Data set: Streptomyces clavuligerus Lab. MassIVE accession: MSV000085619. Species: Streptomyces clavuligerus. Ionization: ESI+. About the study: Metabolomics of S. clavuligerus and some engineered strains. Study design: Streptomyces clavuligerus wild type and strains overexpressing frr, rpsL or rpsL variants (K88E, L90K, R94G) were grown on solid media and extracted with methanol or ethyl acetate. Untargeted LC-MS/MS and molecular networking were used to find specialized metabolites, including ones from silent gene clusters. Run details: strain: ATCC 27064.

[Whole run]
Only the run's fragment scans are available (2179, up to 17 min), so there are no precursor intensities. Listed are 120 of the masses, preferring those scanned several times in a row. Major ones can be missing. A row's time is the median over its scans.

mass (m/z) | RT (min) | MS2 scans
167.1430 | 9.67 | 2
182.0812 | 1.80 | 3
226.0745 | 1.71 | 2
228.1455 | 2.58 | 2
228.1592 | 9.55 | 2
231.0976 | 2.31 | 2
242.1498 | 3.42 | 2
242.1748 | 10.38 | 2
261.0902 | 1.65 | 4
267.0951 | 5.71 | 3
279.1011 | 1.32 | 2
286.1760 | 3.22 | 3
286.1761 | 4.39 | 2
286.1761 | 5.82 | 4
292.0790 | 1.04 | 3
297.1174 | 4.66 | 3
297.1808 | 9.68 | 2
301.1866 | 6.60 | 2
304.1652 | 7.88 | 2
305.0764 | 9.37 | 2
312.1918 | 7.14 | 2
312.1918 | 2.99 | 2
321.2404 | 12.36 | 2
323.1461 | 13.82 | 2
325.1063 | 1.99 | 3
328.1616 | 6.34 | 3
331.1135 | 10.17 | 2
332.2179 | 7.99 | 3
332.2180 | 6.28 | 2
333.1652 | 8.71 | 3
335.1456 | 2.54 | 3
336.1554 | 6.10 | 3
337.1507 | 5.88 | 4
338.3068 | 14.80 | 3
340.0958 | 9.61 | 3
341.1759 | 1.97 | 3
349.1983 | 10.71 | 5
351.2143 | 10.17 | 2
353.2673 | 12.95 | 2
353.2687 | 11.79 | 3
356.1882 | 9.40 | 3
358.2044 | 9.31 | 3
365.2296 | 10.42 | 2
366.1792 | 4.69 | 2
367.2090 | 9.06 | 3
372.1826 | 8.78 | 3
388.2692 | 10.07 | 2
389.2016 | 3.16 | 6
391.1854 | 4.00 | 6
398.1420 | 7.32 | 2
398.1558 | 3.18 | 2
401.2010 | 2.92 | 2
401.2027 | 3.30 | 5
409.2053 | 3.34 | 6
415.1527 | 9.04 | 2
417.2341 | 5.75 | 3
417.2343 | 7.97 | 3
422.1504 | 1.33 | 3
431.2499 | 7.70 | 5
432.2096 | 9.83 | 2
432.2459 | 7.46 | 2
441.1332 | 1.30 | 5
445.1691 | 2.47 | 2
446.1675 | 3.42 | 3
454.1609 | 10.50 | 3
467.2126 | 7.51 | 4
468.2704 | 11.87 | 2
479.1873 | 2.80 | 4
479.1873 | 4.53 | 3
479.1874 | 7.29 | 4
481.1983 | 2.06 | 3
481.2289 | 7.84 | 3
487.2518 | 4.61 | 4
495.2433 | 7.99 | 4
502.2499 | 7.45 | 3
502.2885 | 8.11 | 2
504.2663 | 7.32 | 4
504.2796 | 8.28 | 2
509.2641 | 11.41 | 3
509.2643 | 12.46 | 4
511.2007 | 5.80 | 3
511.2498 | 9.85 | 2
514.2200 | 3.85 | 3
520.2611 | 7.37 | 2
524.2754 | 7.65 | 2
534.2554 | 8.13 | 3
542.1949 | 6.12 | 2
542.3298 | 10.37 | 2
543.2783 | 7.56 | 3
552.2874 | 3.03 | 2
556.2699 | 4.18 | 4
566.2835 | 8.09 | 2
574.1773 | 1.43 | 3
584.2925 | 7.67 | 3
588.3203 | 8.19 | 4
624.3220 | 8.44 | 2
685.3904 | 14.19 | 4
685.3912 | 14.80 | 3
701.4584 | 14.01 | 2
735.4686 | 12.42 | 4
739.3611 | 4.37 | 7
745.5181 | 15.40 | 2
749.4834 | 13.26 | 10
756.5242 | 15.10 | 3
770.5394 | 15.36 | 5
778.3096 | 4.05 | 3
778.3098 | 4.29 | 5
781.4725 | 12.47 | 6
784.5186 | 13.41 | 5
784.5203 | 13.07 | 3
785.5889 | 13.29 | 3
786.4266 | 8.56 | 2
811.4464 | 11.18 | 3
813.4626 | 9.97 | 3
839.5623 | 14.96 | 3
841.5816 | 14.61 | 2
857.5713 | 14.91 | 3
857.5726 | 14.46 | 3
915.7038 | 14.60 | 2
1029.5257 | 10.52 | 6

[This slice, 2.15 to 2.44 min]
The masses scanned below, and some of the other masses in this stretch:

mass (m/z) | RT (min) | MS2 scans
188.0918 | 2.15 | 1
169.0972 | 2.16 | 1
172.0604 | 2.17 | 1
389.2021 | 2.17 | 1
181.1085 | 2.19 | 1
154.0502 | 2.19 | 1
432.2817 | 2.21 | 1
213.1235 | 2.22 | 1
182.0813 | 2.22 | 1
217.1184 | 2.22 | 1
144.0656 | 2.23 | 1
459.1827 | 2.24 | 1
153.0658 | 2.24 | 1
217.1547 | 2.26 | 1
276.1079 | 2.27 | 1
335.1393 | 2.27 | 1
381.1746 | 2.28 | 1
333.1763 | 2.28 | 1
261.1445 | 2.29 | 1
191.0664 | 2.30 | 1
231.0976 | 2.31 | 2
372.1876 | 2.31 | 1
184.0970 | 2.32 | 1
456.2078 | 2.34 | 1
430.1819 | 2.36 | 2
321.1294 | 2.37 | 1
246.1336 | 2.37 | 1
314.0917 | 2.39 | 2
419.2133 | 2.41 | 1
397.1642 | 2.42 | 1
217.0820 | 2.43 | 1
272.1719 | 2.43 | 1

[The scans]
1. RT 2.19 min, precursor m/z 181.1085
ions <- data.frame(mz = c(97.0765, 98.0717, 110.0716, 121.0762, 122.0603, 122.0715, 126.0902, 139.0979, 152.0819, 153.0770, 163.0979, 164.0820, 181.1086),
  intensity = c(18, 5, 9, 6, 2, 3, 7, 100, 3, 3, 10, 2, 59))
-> Likely formula C8H12N4O ([M+H]+, ion C8H13N4O+).
Peak formulas, by exact mass: 97.0765 C5H9N2+; 98.0717 C4H8N3+; 110.0716 C5H8N3+; 121.0762 C7H9N2+; 139.0979 C6H11N4+; 163.0979 C8H11N4+; 181.1086 C8H13N4O+ precursor

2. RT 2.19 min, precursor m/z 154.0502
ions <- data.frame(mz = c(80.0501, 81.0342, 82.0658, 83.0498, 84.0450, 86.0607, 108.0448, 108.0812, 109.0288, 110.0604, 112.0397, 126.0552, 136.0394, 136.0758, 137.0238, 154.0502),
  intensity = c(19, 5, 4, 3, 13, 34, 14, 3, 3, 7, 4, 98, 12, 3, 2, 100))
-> Ion formula C7H8NO3+; adduct and structure open.
Peak formulas, by exact mass: 80.0501 C5H6N+; 81.0342 C5H5O+; 84.0450 C4H6NO+; 108.0448 C6H6NO+; 110.0604 C6H8NO+; 112.0397 C5H6NO2+; 126.0552 C6H8NO2+; 136.0394 C7H6NO2+; 154.0502 C7H8NO3+ precursor

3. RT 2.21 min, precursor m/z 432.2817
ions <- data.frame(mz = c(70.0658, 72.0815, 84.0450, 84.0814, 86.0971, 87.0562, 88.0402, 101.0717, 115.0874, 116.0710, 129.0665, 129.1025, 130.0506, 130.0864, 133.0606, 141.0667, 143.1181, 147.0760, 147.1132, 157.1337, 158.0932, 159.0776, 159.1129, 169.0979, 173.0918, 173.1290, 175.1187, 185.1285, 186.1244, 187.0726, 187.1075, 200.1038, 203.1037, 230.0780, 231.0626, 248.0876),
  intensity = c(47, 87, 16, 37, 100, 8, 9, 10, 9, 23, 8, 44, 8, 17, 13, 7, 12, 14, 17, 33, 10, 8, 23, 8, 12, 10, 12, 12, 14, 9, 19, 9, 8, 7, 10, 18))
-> Best ion formula, uncertain: C19H38N5O6+.
Peak formulas, by exact mass: 70.0658 C4H8N+; 72.0815 C4H10N+; 84.0450 C4H6NO+; 84.0814 C5H10N+; 86.0971 C5H12N+; 87.0562 C3H7N2O+; 88.0402 C3H6NO2+; 101.0717 C4H9N2O+; 115.0874 C5H11N2O+; 116.0710 C5H10NO2+; 129.0665 C5H9N2O2+; 129.1025 C6H13N2O+; 130.0506 C5H8NO3+; 130.0864 C6H12NO2+; 133.0606 C4H9N2O3+; 141.0667 C6H9N2O2+; 143.1181 C7H15N2O+; 147.0760 C5H11N2O3+; 147.1132 C6H15N2O2+; 157.1337 C8H17N2O+; 158.0932 C6H12N3O2+; 159.0776 C6H11N2O3+; 159.1129 C7H15N2O2+; 169.0979 C8H13N2O2+; 173.0918 C7H13N2O3+; 173.1290 C8H17N2O2+; 175.1187 C6H15N4O2+; 185.1285 C9H17N2O2+; 186.1244 C8H16N3O2+; 187.0726 C7H11N2O4+; 187.1075 C8H15N2O3+; 200.1038 C8H14N3O3+; 203.1037 C8H15N2O4+; 230.0780 C8H12N3O5+; 248.0876 C8H14N3O6+

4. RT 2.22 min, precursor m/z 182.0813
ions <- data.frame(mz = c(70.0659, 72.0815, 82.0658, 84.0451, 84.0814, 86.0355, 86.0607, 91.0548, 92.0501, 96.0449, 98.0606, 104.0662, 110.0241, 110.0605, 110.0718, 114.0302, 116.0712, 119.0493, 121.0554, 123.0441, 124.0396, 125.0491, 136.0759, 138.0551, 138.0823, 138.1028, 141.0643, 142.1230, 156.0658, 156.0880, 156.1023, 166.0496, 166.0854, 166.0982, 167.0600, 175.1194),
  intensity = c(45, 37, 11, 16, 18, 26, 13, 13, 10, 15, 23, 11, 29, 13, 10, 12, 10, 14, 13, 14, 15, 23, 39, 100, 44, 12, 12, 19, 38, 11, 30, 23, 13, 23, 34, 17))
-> Likely formula C9H11NO3 ([M+H]+, ion C9H12NO3+).
Peak formulas, by exact mass: 70.0659 C4H8N+; 82.0658 C5H8N+; 84.0451 C4H6NO+; 84.0814 C5H10N+; 86.0607 C4H8NO+; 91.0548 C7H7+; 92.0501 C6H6N+; 96.0449 C5H6NO+; 98.0606 C5H8NO+; 110.0241 C5H4NO2+; 110.0605 C6H8NO+; 116.0712 C5H10NO2+; 119.0493 C8H7O+; 123.0441 C7H7O2+; 124.0396 C6H6NO2+; 136.0759 C8H10NO+; 138.0551 C7H8NO2+; 156.0658 C7H10NO3+; 166.0496 C8H8NO3+

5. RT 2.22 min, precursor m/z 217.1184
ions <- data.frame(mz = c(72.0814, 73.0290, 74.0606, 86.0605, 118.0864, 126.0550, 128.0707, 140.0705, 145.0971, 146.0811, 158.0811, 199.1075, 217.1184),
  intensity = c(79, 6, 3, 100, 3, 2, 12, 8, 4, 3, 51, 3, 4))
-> Likely formula C9H16N2O4 ([M+H]+, ion C9H17N2O4+). Likely class: Carboxylic acids and derivatives.
Ranked candidates for C9H16N2O4 [M+H]+: CC(=O)NCCCC(=O)NC(C)C(=O)O (in silico), p=16%; something else, p=84%
Peak formulas, by exact mass: 72.0814 C4H10N+; 73.0290 C3H5O2+; 86.0605 C4H8NO+; 128.0707 C6H10NO2+; 140.0705 C7H10NO2+; 158.0811 C7H12NO3+; 217.1184 C9H17N2O4+ precursor

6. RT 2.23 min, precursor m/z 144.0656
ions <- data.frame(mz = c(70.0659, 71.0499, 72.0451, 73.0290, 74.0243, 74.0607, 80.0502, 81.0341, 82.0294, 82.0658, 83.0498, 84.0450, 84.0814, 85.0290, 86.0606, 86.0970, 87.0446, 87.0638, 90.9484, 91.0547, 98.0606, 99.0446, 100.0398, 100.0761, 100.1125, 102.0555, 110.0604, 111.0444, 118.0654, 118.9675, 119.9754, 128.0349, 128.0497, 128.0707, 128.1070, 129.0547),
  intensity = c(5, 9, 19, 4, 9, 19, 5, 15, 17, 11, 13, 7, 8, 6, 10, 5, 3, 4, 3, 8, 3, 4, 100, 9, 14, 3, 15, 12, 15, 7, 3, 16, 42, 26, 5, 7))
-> Ion formula C6H10NO3+; adduct and structure open.
Peak formulas, by exact mass: 70.0659 C4H8N+; 71.0499 C4H7O+; 72.0451 C3H6NO+; 73.0290 C3H5O2+; 74.0243 C2H4NO2+; 74.0607 C3H8NO+; 80.0502 C5H6N+; 81.0341 C5H5O+; 82.0294 C4H4NO+; 82.0658 C5H8N+; 83.0498 C5H7O+; 84.0450 C4H6NO+; 85.0290 C4H5O2+; 86.0606 C4H8NO+; 100.0398 C4H6NO2+; 100.0761 C5H10NO+; 128.0349 C5H6NO3+

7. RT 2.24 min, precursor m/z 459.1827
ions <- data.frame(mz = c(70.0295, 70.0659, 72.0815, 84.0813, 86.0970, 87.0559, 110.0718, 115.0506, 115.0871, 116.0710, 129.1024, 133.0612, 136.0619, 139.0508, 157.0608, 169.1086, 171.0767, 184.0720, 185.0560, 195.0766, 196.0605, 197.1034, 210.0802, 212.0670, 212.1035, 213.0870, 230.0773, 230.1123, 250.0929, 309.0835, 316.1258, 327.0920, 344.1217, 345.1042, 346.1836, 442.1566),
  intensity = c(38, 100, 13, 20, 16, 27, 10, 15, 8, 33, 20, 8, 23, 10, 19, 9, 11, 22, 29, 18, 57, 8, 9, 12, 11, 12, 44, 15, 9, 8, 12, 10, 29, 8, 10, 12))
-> Likely formula C17H26N6O9 ([M+H]+, ion C17H27N6O9+). Likely class: Polypeptides.
Ranked candidates for C17H26N6O9 [M+H]+: NC(=O)CC(N)C(=O)NC(CC(=O)O)C(=O)NC(CC(N)=O)C(=O)N1CCCC1C(=O)O (in silico), p=11%; something else, p=89%
Peak formulas, by exact mass: 70.0295 C3H4NO+; 70.0659 C4H8N+; 72.0815 C4H10N+; 84.0813 C5H10N+; 86.0970 C5H12N+; 87.0559 C3H7N2O+; 110.0718 C5H8N3+; 115.0506 C4H7N2O2+; 115.0871 C5H11N2O+; 116.0710 C5H10NO2+; 129.1024 C6H13N2O+; 133.0612 C4H9N2O3+; 136.0619 C5H6N5+; 139.0508 C6H7N2O2+; 157.0608 C6H9N2O3+; 169.1086 C7H13N4O+; 171.0767 C7H11N2O3+; 185.0560 C7H9N2O4+; 195.0766 C9H11N2O3+; 196.0605 C9H10NO4+; 197.1034 C8H13N4O2+; 212.0670 C8H10N3O4+; 212.1035 C9H14N3O3+; 213.0870 C9H13N2O4+; 230.0773 C8H12N3O5+; 230.1123 C7H14N6O3+•; 250.0929 C9H16NO7+; 309.0835 C12H13N4O6+; 316.1258 C11H18N5O6+; 345.1042 C12H17N4O8+; 442.1566 C17H24N5O9+

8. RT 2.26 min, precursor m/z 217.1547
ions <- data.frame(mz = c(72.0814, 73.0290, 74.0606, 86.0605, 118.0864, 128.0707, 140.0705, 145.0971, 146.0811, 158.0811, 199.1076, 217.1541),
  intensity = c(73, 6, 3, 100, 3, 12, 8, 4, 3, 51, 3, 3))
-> Likely formula C10H20N2O3 ([M+H]+, ion C10H21N2O3+). Likely class: Carboxylic acids and derivatives.
Peak formulas, by exact mass: 72.0814 C4H10N+; 73.0290 C3H5O2+; 86.0605 C4H8NO+; 128.0707 C6H10NO2+; 140.0705 C7H10NO2+; 158.0811 C7H12NO3+; 217.1541 C10H21N2O3+ precursor

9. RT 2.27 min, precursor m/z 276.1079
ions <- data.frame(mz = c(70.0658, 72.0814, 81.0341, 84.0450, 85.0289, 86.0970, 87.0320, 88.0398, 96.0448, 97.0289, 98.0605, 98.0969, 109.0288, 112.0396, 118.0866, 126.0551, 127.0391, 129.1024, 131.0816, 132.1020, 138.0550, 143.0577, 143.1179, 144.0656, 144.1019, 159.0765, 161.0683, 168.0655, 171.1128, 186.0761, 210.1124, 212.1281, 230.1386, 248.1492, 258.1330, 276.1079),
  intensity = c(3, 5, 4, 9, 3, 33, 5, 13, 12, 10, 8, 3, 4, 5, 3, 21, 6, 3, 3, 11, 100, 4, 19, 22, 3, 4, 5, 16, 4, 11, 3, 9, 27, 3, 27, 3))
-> Ion formula C11H18NO7+; adduct and structure open.
Ranked candidates: CC(O)=NC1C2OCC(O2)C(O)C1OC(C)C(=O)O as [M+H]+, p=18%; N-Acetylmuramic Acid, CC(=O)NC1C(O)OC(CO)C(O)C1OC(C)C(=O)O as [M+H-H2O]+, p=16%; something else, p=66%
Peak formulas, by exact mass: 72.0814 C4H10N+; 81.0341 C5H5O+; 84.0450 C4H6NO+; 86.0970 C5H12N+; 88.0398 C3H6NO2+; 96.0448 C5H6NO+; 97.0289 C5H5O2+; 98.0605 C5H8NO+; 112.0396 C5H6NO2+; 126.0551 C6H8NO2+; 127.0391 C6H7O3+; 132.1020 C6H14NO2+; 138.0550 C7H8NO2+; 144.0656 C6H10NO3+; 168.0655 C8H10NO3+; 186.0761 C8H12NO4+; 276.1079 C11H18NO7+ precursor

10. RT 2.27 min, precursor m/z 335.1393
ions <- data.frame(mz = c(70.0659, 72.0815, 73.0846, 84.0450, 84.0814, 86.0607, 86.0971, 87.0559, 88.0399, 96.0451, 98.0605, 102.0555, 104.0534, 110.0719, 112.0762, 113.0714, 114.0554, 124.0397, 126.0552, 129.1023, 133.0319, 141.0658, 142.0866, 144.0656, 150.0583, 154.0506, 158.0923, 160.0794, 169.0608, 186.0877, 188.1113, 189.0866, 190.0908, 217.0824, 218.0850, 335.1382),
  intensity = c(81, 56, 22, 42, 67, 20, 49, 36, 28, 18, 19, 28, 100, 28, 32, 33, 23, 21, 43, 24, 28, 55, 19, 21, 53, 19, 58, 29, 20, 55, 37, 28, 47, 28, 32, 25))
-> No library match. No confident formula. Fragments with one fitting formula: 169.0608 C7H9N2O3+, 158.0923 C6H12N3O2+, 154.0506 C7H8NO3+, 144.0656 C6H10NO3+, 142.0866 C7H12NO2+, 141.0658 C6H9N2O2+, 129.1023 C6H13N2O+, 126.0552 C6H8NO2+, 124.0397 C6H6NO2+, 114.0554 C5H8NO2+, 113.0714 C5H9N2O+, 112.0762 C6H10NO+, 110.0719 C5H8N3+, 102.0555 C4H8NO2+, 98.0605 C5H8NO+, 96.0451 C5H6NO+, 88.0399 C3H6NO2+, 87.0559 C3H7N2O+, 86.0971 C5H12N+, 86.0607 C4H8NO+, 84.0814 C5H10N+, 84.0450 C4H6NO+. Often a marker: 110.0719 (histidine immonium), 86.0971 (leucine or isoleucine immonium), 84.0814 (lysine or pipecolate immonium); isomers are possible.

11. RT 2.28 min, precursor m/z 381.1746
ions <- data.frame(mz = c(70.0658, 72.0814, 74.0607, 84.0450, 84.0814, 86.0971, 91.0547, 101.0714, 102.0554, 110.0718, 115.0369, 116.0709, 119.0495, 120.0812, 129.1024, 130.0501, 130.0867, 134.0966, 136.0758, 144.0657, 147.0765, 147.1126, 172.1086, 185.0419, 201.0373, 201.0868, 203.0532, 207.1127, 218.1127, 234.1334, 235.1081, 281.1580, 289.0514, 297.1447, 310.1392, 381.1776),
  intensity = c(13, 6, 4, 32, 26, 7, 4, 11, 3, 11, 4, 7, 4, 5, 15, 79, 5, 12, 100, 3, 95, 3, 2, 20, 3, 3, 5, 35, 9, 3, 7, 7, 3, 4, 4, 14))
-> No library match. No confident formula. Fragments with one fitting formula: 147.0765 C5H11N2O3+, 136.0758 C8H10NO+, 134.0966 C9H12N+, 130.0501 C5H8NO3+, 129.1024 C6H13N2O+, 120.0812 C8H10N+, 116.0709 C5H10NO2+, 110.0718 C5H8N3+, 101.0714 C4H9N2O+, 86.0971 C5H12N+, 84.0814 C5H10N+, 84.0450 C4H6NO+, 72.0814 C4H10N+. Often a marker: 136.0758 (tyrosine immonium), 84.0814 (lysine or pipecolate immonium), 84.0450 (glutamate or glutamine fragment); isomers are possible.

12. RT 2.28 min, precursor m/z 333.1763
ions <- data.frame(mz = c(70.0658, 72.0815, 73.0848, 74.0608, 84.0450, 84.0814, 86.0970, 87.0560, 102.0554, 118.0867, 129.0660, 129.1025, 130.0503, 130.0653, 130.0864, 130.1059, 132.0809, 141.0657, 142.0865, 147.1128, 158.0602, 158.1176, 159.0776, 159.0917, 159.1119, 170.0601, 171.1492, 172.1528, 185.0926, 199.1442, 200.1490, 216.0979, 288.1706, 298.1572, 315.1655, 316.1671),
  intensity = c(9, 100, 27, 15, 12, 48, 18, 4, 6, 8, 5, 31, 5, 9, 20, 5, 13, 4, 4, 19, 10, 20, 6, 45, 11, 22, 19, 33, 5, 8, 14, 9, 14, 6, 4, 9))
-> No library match. No confident formula. Fragments with one fitting formula: 171.1492 C9H19N2O+, 159.0917 C10H11N2+, 158.1176 C8H16NO2+, 147.1128 C6H15N2O2+, 132.0809 C9H10N+, 130.0864 C6H12NO2+, 130.0653 C9H8N+, 130.0503 C5H8NO3+, 129.1025 C6H13N2O+, 118.0867 C5H12NO2+, 102.0554 C4H8NO2+, 86.0970 C5H12N+, 84.0814 C5H10N+, 84.0450 C4H6NO+. Often a marker: 159.0917 (tryptophan immonium), 86.0970 (leucine or isoleucine immonium), 84.0814 (lysine or pipecolate immonium); isomers are possible.

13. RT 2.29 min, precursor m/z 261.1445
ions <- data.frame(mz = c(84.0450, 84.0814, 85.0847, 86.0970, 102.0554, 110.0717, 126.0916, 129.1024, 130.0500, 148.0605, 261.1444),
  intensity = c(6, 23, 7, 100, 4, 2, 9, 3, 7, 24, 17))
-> C11H20N2O5, [M+H]+: Leu-Glu or an isomer (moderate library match). CC(C)CC(N)C(=O)NC(CCC(=O)O)C(=O)O. Belongs to Organic acids and derivatives > Carboxylic acids and derivatives.
Peak formulas, by exact mass: 84.0450 C4H6NO+; 84.0814 C5H10N+; 86.0970 C5H12N+; 102.0554 C4H8NO2+; 129.1024 C6H13N2O+; 130.0500 C5H8NO3+; 148.0605 C5H10NO4+; 261.1444 C11H21N2O5+ precursor

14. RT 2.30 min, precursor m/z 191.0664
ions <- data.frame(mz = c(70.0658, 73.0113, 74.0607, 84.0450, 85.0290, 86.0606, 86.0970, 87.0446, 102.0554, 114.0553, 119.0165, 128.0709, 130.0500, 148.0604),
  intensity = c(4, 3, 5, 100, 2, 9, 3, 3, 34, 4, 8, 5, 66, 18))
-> Ion formula C6H11N2O5+; adduct and structure open. Likely class: Carboxylic acids and derivatives.
Peak formulas, by exact mass: 70.0658 C4H8N+; 74.0607 C3H8NO+; 84.0450 C4H6NO+; 86.0606 C4H8NO+; 102.0554 C4H8NO2+; 130.0500 C5H8NO3+; 148.0604 C5H10NO4+

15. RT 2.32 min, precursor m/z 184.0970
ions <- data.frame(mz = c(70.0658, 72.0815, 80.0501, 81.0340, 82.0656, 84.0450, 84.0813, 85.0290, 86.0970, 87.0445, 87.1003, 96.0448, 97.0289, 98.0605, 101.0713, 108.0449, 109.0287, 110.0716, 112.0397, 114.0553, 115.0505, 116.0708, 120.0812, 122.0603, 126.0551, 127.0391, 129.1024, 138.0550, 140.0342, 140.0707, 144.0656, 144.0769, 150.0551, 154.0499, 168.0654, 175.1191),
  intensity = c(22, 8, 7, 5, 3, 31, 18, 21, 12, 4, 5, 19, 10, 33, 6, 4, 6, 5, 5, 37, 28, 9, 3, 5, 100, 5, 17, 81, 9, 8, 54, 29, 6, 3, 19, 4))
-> Ion formula C9H14NO3+; adduct and structure open.
Peak formulas, by exact mass: 70.0658 C4H8N+; 72.0815 C4H10N+; 80.0501 C5H6N+; 81.0340 C5H5O+; 84.0450 C4H6NO+; 84.0813 C5H10N+; 85.0290 C4H5O2+; 86.0970 C5H12N+; 96.0448 C5H6NO+; 97.0289 C5H5O2+; 98.0605 C5H8NO+; 108.0449 C6H6NO+; 109.0287 C6H5O2+; 112.0397 C5H6NO2+; 114.0553 C5H8NO2+; 116.0708 C5H10NO2+; 122.0603 C7H8NO+; 126.0551 C6H8NO2+; 127.0391 C6H7O3+; 138.0550 C7H8NO2+; 140.0342 C6H6NO3+; 140.0707 C7H10NO2+; 144.0656 C6H10NO3+; 150.0551 C8H8NO2+; 168.0654 C8H10NO3+

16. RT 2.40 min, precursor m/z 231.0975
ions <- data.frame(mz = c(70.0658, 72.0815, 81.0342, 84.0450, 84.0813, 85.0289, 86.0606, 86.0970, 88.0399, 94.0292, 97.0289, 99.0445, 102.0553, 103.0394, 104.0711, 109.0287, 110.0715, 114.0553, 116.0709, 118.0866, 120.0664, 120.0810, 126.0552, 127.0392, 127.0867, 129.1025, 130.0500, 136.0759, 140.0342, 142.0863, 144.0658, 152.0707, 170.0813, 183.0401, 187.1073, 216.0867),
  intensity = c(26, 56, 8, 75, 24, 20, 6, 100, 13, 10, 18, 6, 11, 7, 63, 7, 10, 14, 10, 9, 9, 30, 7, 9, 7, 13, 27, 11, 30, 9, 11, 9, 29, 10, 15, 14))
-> Ion formula C9H15N2O5+; adduct and structure open.
Peak formulas, by exact mass: 70.0658 C4H8N+; 72.0815 C4H10N+; 81.0342 C5H5O+; 84.0450 C4H6NO+; 84.0813 C5H10N+; 85.0289 C4H5O2+; 86.0606 C4H8NO+; 86.0970 C5H12N+; 88.0399 C3H6NO2+; 94.0292 C5H4NO+; 97.0289 C5H5O2+; 99.0445 C5H7O2+; 102.0553 C4H8NO2+; 103.0394 C4H7O3+; 104.0711 C4H10NO2+; 109.0287 C6H5O2+; 114.0553 C5H8NO2+; 116.0709 C5H10NO2+; 118.0866 C5H12NO2+; 120.0664 C4H10NO3+; 120.0810 C8H10N+; 126.0552 C6H8NO2+; 127.0392 C6H7O3+; 127.0867 C6H11N2O+; 129.1025 C6H13N2O+; 130.0500 C5H8NO3+; 136.0759 C8H10NO+; 140.0342 C6H6NO3+; 142.0863 C7H12NO2+; 144.0658 C6H10NO3+; 152.0707 C8H10NO2+; 170.0813 C8H12NO3+; 183.0401 C7H7N2O4+; 187.1073 C8H15N2O3+

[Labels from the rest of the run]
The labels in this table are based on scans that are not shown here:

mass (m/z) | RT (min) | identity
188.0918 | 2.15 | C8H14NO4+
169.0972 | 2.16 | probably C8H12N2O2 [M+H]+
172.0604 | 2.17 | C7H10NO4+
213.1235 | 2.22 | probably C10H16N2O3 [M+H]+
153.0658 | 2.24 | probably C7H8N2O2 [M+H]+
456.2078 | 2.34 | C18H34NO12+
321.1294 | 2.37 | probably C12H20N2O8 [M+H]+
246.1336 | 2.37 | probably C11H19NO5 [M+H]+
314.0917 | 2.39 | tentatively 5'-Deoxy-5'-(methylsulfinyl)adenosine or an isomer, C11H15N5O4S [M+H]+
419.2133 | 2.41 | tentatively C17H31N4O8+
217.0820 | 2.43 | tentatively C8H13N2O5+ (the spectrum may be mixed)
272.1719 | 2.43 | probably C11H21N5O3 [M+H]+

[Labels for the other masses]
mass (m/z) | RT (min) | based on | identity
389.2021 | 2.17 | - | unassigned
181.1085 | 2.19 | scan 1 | probably C8H12N4O [M+H]+
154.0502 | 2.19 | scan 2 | C7H8NO3+
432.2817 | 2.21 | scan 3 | tentatively C19H38N5O6+
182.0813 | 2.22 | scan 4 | probably C9H11NO3 [M+H]+
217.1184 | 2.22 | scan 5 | probably C9H16N2O4 [M+H]+
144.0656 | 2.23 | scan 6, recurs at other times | C6H10NO3+ (perhaps background, or a peak's tail)
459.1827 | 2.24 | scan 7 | probably C17H26N6O9 [M+H]+
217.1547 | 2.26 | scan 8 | probably C10H20N2O3 [M+H]+
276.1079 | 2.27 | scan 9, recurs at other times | C11H18NO7+ (perhaps background, or a peak's tail)
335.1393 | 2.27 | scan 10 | unassigned
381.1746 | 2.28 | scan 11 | unassigned
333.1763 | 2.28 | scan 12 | unassigned
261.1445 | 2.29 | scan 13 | tentatively Leu-Glu or an isomer, C11H20N2O5 [M+H]+
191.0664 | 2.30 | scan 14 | C6H11N2O5+
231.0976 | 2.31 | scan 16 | C9H15N2O5+
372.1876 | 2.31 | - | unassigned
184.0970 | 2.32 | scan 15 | C9H14NO3+
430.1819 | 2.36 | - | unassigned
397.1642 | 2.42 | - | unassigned